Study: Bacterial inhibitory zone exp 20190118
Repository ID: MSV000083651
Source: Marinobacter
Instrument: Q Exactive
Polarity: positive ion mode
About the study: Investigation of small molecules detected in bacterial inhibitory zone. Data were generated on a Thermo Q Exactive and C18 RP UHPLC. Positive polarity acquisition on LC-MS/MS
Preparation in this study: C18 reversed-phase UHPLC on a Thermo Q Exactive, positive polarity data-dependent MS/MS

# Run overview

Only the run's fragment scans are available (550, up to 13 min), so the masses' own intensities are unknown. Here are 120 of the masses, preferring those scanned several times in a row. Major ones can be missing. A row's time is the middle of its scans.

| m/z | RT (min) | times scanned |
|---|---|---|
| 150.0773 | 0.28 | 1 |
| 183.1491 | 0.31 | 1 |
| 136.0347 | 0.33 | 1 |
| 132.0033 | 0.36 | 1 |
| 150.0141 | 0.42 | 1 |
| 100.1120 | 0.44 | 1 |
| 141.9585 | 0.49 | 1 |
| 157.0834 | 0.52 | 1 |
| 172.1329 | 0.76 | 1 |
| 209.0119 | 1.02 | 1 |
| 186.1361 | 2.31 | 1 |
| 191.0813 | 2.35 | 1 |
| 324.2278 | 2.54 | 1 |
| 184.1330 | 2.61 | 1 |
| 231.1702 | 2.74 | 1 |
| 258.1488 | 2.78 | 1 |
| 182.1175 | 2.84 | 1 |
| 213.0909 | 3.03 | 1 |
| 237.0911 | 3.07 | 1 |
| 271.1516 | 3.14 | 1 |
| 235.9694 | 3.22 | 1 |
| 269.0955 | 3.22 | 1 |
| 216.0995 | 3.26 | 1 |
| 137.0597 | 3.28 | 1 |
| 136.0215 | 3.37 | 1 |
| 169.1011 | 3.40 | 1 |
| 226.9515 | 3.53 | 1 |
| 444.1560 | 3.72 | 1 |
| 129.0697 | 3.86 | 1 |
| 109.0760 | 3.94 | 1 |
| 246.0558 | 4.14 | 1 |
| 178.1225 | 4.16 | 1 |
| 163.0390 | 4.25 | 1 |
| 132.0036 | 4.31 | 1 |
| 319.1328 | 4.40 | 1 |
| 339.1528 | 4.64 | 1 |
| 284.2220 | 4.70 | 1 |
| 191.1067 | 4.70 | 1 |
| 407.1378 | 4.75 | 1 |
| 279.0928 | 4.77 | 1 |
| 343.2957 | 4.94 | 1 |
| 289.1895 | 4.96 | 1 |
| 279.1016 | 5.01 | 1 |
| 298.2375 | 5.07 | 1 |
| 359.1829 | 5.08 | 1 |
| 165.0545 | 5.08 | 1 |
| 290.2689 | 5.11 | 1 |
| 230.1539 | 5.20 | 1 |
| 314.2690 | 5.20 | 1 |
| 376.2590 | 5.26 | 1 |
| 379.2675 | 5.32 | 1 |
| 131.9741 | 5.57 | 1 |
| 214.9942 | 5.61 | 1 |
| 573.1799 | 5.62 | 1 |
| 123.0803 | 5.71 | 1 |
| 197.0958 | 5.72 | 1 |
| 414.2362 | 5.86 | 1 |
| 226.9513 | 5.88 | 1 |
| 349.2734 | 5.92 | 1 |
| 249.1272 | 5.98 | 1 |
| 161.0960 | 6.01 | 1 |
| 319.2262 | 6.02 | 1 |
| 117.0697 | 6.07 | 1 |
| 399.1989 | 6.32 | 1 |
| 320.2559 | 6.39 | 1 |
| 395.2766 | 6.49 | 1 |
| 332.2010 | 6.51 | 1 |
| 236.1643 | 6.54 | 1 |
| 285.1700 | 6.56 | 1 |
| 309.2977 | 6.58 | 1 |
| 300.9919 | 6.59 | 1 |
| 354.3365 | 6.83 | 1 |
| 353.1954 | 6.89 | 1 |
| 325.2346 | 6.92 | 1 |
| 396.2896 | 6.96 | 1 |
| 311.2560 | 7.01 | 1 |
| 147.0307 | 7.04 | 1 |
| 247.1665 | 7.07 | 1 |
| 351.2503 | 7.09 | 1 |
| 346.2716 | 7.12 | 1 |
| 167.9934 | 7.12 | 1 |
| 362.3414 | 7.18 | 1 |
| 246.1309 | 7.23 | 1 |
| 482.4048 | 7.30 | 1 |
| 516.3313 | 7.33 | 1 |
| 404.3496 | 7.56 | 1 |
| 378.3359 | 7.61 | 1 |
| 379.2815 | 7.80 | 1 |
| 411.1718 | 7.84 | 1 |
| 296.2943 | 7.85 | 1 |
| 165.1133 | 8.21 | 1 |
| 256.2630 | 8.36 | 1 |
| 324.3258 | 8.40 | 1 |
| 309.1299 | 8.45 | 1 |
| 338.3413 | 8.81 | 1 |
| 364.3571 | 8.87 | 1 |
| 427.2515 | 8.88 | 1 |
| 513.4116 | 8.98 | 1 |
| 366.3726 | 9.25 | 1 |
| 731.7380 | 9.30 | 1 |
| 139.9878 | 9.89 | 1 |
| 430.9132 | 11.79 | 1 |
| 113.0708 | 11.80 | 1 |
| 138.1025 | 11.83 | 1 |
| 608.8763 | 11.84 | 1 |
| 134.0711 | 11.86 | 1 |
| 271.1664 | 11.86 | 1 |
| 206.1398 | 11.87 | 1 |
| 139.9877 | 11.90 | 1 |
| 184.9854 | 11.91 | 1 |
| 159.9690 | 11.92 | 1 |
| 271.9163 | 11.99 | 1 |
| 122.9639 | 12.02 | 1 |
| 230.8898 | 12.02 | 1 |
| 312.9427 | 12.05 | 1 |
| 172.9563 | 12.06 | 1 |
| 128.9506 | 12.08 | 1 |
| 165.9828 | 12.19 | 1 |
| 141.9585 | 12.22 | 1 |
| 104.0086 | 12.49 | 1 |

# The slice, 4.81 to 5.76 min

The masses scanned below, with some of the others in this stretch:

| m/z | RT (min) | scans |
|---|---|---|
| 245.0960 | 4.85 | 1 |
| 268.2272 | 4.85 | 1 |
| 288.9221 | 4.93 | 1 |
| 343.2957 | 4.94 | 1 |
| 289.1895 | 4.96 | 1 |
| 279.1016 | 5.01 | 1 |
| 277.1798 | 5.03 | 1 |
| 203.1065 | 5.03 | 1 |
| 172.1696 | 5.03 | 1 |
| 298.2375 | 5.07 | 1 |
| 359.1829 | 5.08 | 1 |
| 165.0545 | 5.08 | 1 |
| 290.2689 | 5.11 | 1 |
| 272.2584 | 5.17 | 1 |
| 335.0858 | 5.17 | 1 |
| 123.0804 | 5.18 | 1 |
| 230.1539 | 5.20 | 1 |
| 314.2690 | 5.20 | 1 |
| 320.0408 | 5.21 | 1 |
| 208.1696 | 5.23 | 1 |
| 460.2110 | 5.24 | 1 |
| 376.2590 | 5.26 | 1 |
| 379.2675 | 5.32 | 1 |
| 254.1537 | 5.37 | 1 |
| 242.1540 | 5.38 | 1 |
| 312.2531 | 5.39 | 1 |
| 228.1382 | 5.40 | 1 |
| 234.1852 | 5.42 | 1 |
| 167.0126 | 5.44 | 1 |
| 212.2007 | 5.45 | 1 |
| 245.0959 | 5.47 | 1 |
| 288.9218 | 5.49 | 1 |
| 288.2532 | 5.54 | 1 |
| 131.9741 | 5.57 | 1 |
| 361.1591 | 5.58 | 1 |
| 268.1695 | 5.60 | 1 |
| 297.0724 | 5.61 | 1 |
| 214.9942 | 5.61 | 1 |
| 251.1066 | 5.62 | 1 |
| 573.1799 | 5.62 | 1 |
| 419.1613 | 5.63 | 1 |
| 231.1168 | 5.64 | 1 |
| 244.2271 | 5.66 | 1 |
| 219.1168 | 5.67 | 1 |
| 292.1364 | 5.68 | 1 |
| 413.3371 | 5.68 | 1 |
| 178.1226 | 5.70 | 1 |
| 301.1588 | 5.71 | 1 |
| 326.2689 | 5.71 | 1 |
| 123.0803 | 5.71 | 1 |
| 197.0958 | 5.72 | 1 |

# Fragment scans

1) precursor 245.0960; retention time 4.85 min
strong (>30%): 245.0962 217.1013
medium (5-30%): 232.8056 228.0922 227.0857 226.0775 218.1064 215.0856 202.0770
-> Composition C18H13O+; not identified further. Confidence 1.00.
Peak formulas, by exact mass: 245.0962 = precursor; 228.0922 = C18H12+•; 227.0857 = C18H11+ (H2O lost); 226.0775 = C18H10+•; 217.1013 = C17H13+ (CO lost); 215.0856 = C17H11+ (CH2O lost); 202.0770 = C16H10+•

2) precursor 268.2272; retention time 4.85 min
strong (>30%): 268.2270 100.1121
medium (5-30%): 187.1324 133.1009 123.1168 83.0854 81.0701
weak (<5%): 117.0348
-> Composition C16H30NO2+; not identified further. Confidence 1.00.
Peak formulas, by exact mass: 268.2270 = precursor; 133.1009 = C10H13+; 123.1168 = C9H15+ (C7H15NO2 lost); 100.1121 = C6H14N+ (C10H16O2 lost); 83.0854 = C6H11+ (C10H19NO2 lost); 81.0701 = C6H9+ (C10H21NO2 lost)

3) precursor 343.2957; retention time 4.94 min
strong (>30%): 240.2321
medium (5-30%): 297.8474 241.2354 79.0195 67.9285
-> Composition C19H39N2O3+; not identified further. Confidence 1.00.
Peak formulas, by exact mass: 240.2321 = C15H30NO+ (C4H9NO2 lost)

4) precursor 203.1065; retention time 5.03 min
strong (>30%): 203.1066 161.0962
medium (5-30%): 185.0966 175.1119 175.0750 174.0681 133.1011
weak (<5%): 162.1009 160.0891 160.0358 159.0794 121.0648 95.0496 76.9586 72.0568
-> Composition C13H15O2+; not identified further. Confidence 0.97.
Peak formulas, by exact mass: 203.1066 = precursor; 185.0966 = C13H13O+ (H2O lost); 175.1119 = C12H15O+ (CO lost); 175.0750 = C11H11O2+ (C2H4 lost); 174.0681 = C11H10O2+•; 161.0962 = C11H13O+ (C2H2O lost); 133.1011 = C10H13+ (C3H2O2 lost); 121.0648 = C8H9O+ (C5H6O lost); 95.0496 = C6H7O+ (C7H8O lost)

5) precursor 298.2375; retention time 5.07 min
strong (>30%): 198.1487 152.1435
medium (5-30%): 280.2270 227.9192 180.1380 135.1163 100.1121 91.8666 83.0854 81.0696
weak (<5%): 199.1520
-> C17H32NO3+; most likely C17H31NO3 as [M+H]+. No structure assigned. Confidence 0.97.
Ranked candidates for C17H31NO3 [M+H]+: O=C(O)CCCCCCCCCC(=O)NC1CCCCC1 (in silico) (0.16); CC(C)CCC(C(=O)O)C(C)CC(=O)NC1CCCCC1 (0.07); 2-[4-(cyclohexylamino)-4-oxobutan-2-yl]heptanoic acid, CCCCCC(C(=O)O)C(C)CC(=O)NC1CCCCC1 (0.05); none of these (0.72)
Peak formulas, by exact mass: 280.2270 = C17H30NO2+ (H2O lost); 198.1487 = C11H20NO2+ (C6H12O lost); 180.1380 = C11H18NO+ (C6H14O2 lost); 152.1435 = C10H18N+ (C7H14O3 lost); 135.1163 = C10H15+ (C7H17NO3 lost); 100.1121 = C6H14N+ (C11H18O3 lost); 83.0854 = C6H11+; 81.0696 = C6H9+

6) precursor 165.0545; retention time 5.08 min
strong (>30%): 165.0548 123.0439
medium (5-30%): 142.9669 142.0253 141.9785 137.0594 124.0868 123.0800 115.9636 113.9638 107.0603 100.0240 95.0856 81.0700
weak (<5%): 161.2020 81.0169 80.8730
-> Composition C9H9O3+; not identified further. Confidence 0.99.
Peak formulas, by exact mass: 165.0548 = precursor; 137.0594 = C8H9O2+ (CO lost); 123.0439 = C7H7O2+ (C2H2O lost); 81.0700 = C6H9+ (C3O3 lost)

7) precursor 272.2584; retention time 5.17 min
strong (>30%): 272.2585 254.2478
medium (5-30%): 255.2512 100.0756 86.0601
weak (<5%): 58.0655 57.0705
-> C16H34NO2+; most likely C16H33NO2 as [M+H]+. No structure assigned. Confidence 0.81.
Ranked candidates for C16H33NO2 [M+H]+: CCCCCCCCCCCCN1CCOC(O)C1 (in silico) (0.11); none of these (0.89)
Peak formulas, by exact mass: 272.2585 = precursor; 254.2478 = C16H32NO+ (H2O lost); 100.0756 = C5H10NO+ (C11H24O lost); 86.0601 = C4H8NO+ (C12H26O lost); 58.0655 = C3H8N+; 57.0705 = C4H9+

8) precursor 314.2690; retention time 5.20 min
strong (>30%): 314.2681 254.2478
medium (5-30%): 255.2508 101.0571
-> C18H36NO3+; most likely C18H35NO3 as [M+H]+. No structure assigned. Confidence 0.70.
Ranked candidates for C18H35NO3 [M+H]+: methyl 5-(dodecylamino)-5-oxopentanoate, CCCCCCCCCCCCNC(=O)CCCC(=O)OC (0.25); [(2S,3R)-2-acetamidotetradecan-3-yl] acetate, CCCCCCCCCCCC(OC(C)=O)C(C)NC(C)=O (0.10); none of these (0.65)
Peak formulas, by exact mass: 314.2681 = precursor; 254.2478 = C16H32NO+ (C2H4O2 lost)

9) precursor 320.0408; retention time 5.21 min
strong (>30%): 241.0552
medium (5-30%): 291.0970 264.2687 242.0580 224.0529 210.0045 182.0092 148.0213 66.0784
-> C15H14NO3S2+; most likely C15H13NO3S2 as [M+H]+. No structure assigned. Confidence 0.74.
Peak formulas, by exact mass: 241.0552 = C14H11NOS+•; 224.0529 = C14H10NS+ (CH4O3S lost); 210.0045 = C9H8NOS2+ (C6H6O2 lost); 182.0092 = C8H8NS2+ (C7H6O3 lost); 148.0213 = C8H6NS+ (C7H8O3S lost)

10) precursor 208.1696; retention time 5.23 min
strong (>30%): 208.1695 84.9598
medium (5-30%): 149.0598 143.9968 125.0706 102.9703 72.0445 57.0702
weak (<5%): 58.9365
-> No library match. Formula: undetermined. By mass alone: 72.0445 C3H6NO+, 57.0702 C4H9+.

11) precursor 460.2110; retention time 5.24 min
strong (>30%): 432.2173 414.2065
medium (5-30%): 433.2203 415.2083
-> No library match. Formula: undetermined. Mass differences fit CO to 432.2173, CH2O2 to 414.2065.

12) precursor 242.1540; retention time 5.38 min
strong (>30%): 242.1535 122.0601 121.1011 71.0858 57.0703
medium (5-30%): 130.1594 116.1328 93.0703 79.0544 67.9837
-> The ion is best explained as C16H20NO+.
Peak formulas, by exact mass: 242.1535 = precursor; 122.0601 = C7H8NO+ (C9H12 lost); 121.1011 = C9H13+ (C7H7NO lost); 93.0703 = C7H9+ (C9H11NO lost); 79.0544 = C6H7+ (C10H13NO lost); 71.0858 = C5H11+ (C11H9NO lost); 57.0703 = C4H9+ (C12H11NO lost)

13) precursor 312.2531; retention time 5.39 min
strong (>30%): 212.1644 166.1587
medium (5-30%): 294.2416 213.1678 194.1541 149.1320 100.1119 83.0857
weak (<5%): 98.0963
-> C18H34NO3+; most likely C18H33NO3 as [M+H]+. No structure assigned. Confidence 0.73.
Ranked candidates for C18H33NO3 [M+H]+: O=C(O)CCCCCCCCCCC(=O)NC1CCCCC1 (in silico) (0.11); none of these (0.89)
Peak formulas, by exact mass: 294.2416 = C18H32NO2+ (H2O lost); 212.1644 = C12H22NO2+ (C6H12O lost); 194.1541 = C12H20NO+ (C6H14O2 lost); 166.1587 = C11H20N+ (C7H14O3 lost); 149.1320 = C11H17+ (C7H17NO3 lost); 100.1119 = C6H14N+; 98.0963 = C6H12N+; 83.0857 = C6H11+

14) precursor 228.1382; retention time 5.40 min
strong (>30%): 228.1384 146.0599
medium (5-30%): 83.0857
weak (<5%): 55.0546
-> Composition C15H18NO+; not identified further. Confidence 0.99.
Peak formulas, by exact mass: 228.1384 = precursor; 146.0599 = C9H8NO+ (C6H10 lost); 83.0857 = C6H11+ (C9H7NO lost); 55.0546 = C4H7+ (C11H11NO lost)

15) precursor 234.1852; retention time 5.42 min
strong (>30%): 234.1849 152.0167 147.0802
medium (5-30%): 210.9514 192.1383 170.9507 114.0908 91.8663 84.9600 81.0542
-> C15H24NO+; most likely C15H23NO as [M+H]+. No structure assigned.

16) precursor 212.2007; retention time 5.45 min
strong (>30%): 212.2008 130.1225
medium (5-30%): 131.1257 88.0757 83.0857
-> C13H26NO+; most likely C13H25NO as [M+H]+. No structure assigned. Confidence 0.97.
Ranked candidates for C13H25NO [M+H]+: N-cyclohexylheptanamide, CCCCCCC(=O)NC1CCCCC1 (0.43); none of these (0.57)
Peak formulas, by exact mass: 212.2008 = precursor; 130.1225 = C7H16NO+ (C6H10 lost); 88.0757 = C4H10NO+ (C9H16 lost); 83.0857 = C6H11+ (C7H15NO lost)

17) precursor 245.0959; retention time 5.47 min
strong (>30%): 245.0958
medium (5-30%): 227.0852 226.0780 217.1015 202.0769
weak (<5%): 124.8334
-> Composition C18H13O+; not identified further. Confidence 0.99.
Peak formulas, by exact mass: 245.0958 = precursor; 227.0852 = C18H11+ (H2O lost); 226.0780 = C18H10+•; 217.1015 = C17H13+ (CO lost); 202.0769 = C16H10+•

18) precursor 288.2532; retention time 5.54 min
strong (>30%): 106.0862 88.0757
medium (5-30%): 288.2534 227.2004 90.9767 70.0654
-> Putatively Lauryl diethanolamide (C16H33NO3, [M+H]+): CCCCCCCCCCCC(=O)N(CCO)CCO Chain, branch and double-bond positions are not determined.
Peak formulas, by exact mass: 288.2534 = precursor; 227.2004 = C14H27O2+ (C2H7NO lost); 106.0862 = C4H12NO2+ (C12H22O lost); 88.0757 = C4H10NO+; 70.0654 = C4H8N+

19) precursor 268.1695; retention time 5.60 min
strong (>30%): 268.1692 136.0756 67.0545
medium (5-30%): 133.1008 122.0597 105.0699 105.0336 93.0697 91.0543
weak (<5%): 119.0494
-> Composition C18H22NO+; not identified further. Confidence 1.00.
Peak formulas, by exact mass: 268.1692 = precursor; 136.0756 = C8H10NO+ (C10H12 lost); 133.1008 = C10H13+ (C8H9NO lost); 122.0597 = C7H8NO+ (C11H14 lost); 119.0494 = C8H7O+ (C10H15N lost); 105.0699 = C8H9+ (C10H13NO lost); 105.0336 = C7H5O+ (C11H17N lost); 93.0697 = C7H9+ (C11H13NO lost); 91.0543 = C7H7+ (C11H15NO lost); 67.0545 = C5H7+

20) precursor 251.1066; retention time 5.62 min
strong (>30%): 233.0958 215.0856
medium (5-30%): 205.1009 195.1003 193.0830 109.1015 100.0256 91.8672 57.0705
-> Composition C17H15O2+; not identified further. Confidence 0.98.
Peak formulas, by exact mass: 233.0958 = C17H13O+ (H2O lost); 215.0856 = C17H11+ (2 H2O lost); 205.1009 = C16H13+ (CH2O2 lost)

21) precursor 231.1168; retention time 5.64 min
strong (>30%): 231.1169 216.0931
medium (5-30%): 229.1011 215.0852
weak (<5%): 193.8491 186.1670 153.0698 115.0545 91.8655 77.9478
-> Composition C18H15+; not identified further. Confidence 1.00.
Peak formulas, by exact mass: 231.1169 = precursor; 216.0931 = C17H12+•; 215.0852 = C17H11+ (CH4 lost); 153.0698 = C12H9+ (C6H6 lost); 115.0545 = C9H7+ (C9H8 lost)

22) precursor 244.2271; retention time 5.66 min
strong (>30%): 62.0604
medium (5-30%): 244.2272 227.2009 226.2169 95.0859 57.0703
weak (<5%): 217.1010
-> Putatively N-lauroylethanolamine (C14H29NO2, [M+H]+): CCCCCCCCCCCC(=O)NCCO Shorthand NAE 12:0. Branching and double-bond position are not determined by this spectrum.
Peak formulas, by exact mass: 244.2272 = precursor; 227.2009 = C14H27O2+ (NH3 lost); 226.2169 = C14H28NO+ (H2O lost); 95.0859 = C7H11+; 62.0604 = C2H8NO+ (C12H22O lost); 57.0703 = C4H9+ (C10H21NO2 lost)

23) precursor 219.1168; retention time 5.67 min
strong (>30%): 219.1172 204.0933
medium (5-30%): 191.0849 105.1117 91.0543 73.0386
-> Composition C17H15+; not identified further. Confidence 0.94.
Peak formulas, by exact mass: 219.1172 = precursor; 204.0933 = C16H12+•; 191.0849 = C15H11+ (C2H4 lost); 91.0543 = C7H7+ (C10H8 lost)

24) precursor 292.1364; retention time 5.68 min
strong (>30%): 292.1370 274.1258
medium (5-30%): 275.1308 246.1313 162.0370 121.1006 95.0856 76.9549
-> C16H22NO2S+; most likely C16H21NO2S as [M+H]+. No structure assigned. Confidence 0.97. Likely class: Benzothiazoles.
Ranked candidates for C16H21NO2S [M+H]+: O=C(O)CCCCCCCCc1nc2ccccc2s1 (in silico) (0.22); none of these (0.78)
Peak formulas, by exact mass: 292.1370 = precursor; 274.1258 = C16H20NOS+ (H2O lost); 246.1313 = C15H20NS+ (CH2O2 lost); 162.0370 = C9H8NS+ (C7H14O2 lost); 121.1006 = C9H13+ (C7H9NO2S lost); 95.0856 = C7H11+ (C9H11NO2S lost)

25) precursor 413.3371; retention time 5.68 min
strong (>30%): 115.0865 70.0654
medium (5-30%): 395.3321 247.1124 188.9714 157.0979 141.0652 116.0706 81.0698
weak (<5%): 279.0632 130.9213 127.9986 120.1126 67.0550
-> C23H45N2O4+; most likely C23H44N2O4 as [M+H]+. No structure assigned. Confidence 0.96.
Peak formulas, by exact mass: 157.0979 = C7H13N2O2+; 141.0652 = C6H9N2O2+; 127.9986 = C4H2NO4+; 116.0706 = C5H10NO2+; 115.0865 = C5H11N2O+; 81.0698 = C6H9+; 70.0654 = C4H8N+; 67.0550 = C5H7+

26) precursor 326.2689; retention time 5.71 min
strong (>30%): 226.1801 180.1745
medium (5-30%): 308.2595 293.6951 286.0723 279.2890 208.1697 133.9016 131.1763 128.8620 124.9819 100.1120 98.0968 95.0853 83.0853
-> C19H36NO3+; most likely C19H35NO3 as [M+H]+. No structure assigned. Confidence 0.72.
Peak formulas, by exact mass: 308.2595 = C19H34NO2+ (H2O lost); 226.1801 = C13H24NO2+ (C6H12O lost); 208.1697 = C13H22NO+ (C6H14O2 lost); 180.1745 = C12H22N+ (C7H14O3 lost); 100.1120 = C6H14N+; 98.0968 = C6H12N+; 95.0853 = C7H11+; 83.0853 = C6H11+

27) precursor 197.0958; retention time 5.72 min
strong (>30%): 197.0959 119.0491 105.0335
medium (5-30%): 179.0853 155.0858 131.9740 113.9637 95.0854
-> Composition C14H13O+; not identified further. May be an in-source fragment. Confidence 1.00.
Peak formulas, by exact mass: 197.0959 = precursor; 179.0853 = C14H11+ (H2O lost); 155.0858 = C12H11+ (C2H2O lost); 119.0491 = C8H7O+ (C6H6 lost); 105.0335 = C7H5O+ (C7H8 lost)

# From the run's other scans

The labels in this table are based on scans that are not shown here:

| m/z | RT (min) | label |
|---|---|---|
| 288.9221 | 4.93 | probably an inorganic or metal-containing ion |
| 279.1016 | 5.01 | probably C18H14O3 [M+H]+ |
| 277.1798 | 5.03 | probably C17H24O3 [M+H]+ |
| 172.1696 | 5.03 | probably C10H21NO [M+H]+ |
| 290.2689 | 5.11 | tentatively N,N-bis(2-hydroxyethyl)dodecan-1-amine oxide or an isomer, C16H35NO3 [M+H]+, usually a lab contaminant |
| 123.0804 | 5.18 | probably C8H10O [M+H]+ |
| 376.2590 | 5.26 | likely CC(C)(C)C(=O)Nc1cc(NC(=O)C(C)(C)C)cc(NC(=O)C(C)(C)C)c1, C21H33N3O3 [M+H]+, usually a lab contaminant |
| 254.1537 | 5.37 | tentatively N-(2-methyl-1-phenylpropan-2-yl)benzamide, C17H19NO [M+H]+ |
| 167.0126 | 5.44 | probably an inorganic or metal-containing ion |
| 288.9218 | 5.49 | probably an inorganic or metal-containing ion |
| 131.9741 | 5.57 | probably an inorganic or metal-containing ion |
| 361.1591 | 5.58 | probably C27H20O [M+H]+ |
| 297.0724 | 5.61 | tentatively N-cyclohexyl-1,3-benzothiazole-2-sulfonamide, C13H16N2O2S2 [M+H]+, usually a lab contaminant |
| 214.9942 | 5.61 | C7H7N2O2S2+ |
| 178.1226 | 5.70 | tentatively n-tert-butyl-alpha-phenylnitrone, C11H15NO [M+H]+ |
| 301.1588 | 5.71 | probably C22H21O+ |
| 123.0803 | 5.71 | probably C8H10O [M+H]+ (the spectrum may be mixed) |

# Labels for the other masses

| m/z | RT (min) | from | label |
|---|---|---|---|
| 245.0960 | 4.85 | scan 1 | C18H13O+ |
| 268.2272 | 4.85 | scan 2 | C16H30NO2+ |
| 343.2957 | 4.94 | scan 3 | C19H39N2O3+ |
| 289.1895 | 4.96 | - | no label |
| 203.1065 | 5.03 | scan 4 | C13H15O2+ |
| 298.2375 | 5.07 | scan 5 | probably C17H31NO3 [M+H]+ |
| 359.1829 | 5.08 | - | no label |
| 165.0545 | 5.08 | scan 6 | C9H9O3+ |
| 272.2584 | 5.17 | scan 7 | probably C16H33NO2 [M+H]+ |
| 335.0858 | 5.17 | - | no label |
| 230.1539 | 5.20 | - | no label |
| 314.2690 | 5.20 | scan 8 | probably C18H35NO3 [M+H]+ |
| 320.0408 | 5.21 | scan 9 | probably C15H13NO3S2 [M+H]+ |
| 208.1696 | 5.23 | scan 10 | no label |
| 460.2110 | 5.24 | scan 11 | no label |
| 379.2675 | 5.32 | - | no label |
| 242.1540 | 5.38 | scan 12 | C16H20NO+ |
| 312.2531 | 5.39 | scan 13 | probably C18H33NO3 [M+H]+ |
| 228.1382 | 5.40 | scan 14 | C15H18NO+ |
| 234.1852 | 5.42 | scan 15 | probably C15H23NO [M+H]+ |
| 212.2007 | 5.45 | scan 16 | probably C13H25NO [M+H]+ |
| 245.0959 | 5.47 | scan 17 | C18H13O+ |
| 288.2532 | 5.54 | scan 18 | putatively Lauryl diethanolamide or an isomer, C16H33NO3 [M+H]+, usually a lab contaminant |
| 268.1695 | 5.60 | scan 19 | C18H22NO+ |
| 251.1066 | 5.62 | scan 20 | C17H15O2+ |
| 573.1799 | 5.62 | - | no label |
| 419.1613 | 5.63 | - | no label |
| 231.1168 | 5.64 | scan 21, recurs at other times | C18H15+ (perhaps background, or a peak's tail) |
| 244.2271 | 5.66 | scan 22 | putatively N-lauroylethanolamine or an isomer, C14H29NO2 [M+H]+ |
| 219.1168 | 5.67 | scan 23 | C17H15+ |
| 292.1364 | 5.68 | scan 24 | probably C16H21NO2S [M+H]+ |
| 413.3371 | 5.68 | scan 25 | probably C23H44N2O4 [M+H]+ |
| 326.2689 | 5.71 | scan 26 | probably C19H35NO3 [M+H]+ |
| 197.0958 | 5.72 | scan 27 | C14H13O+ |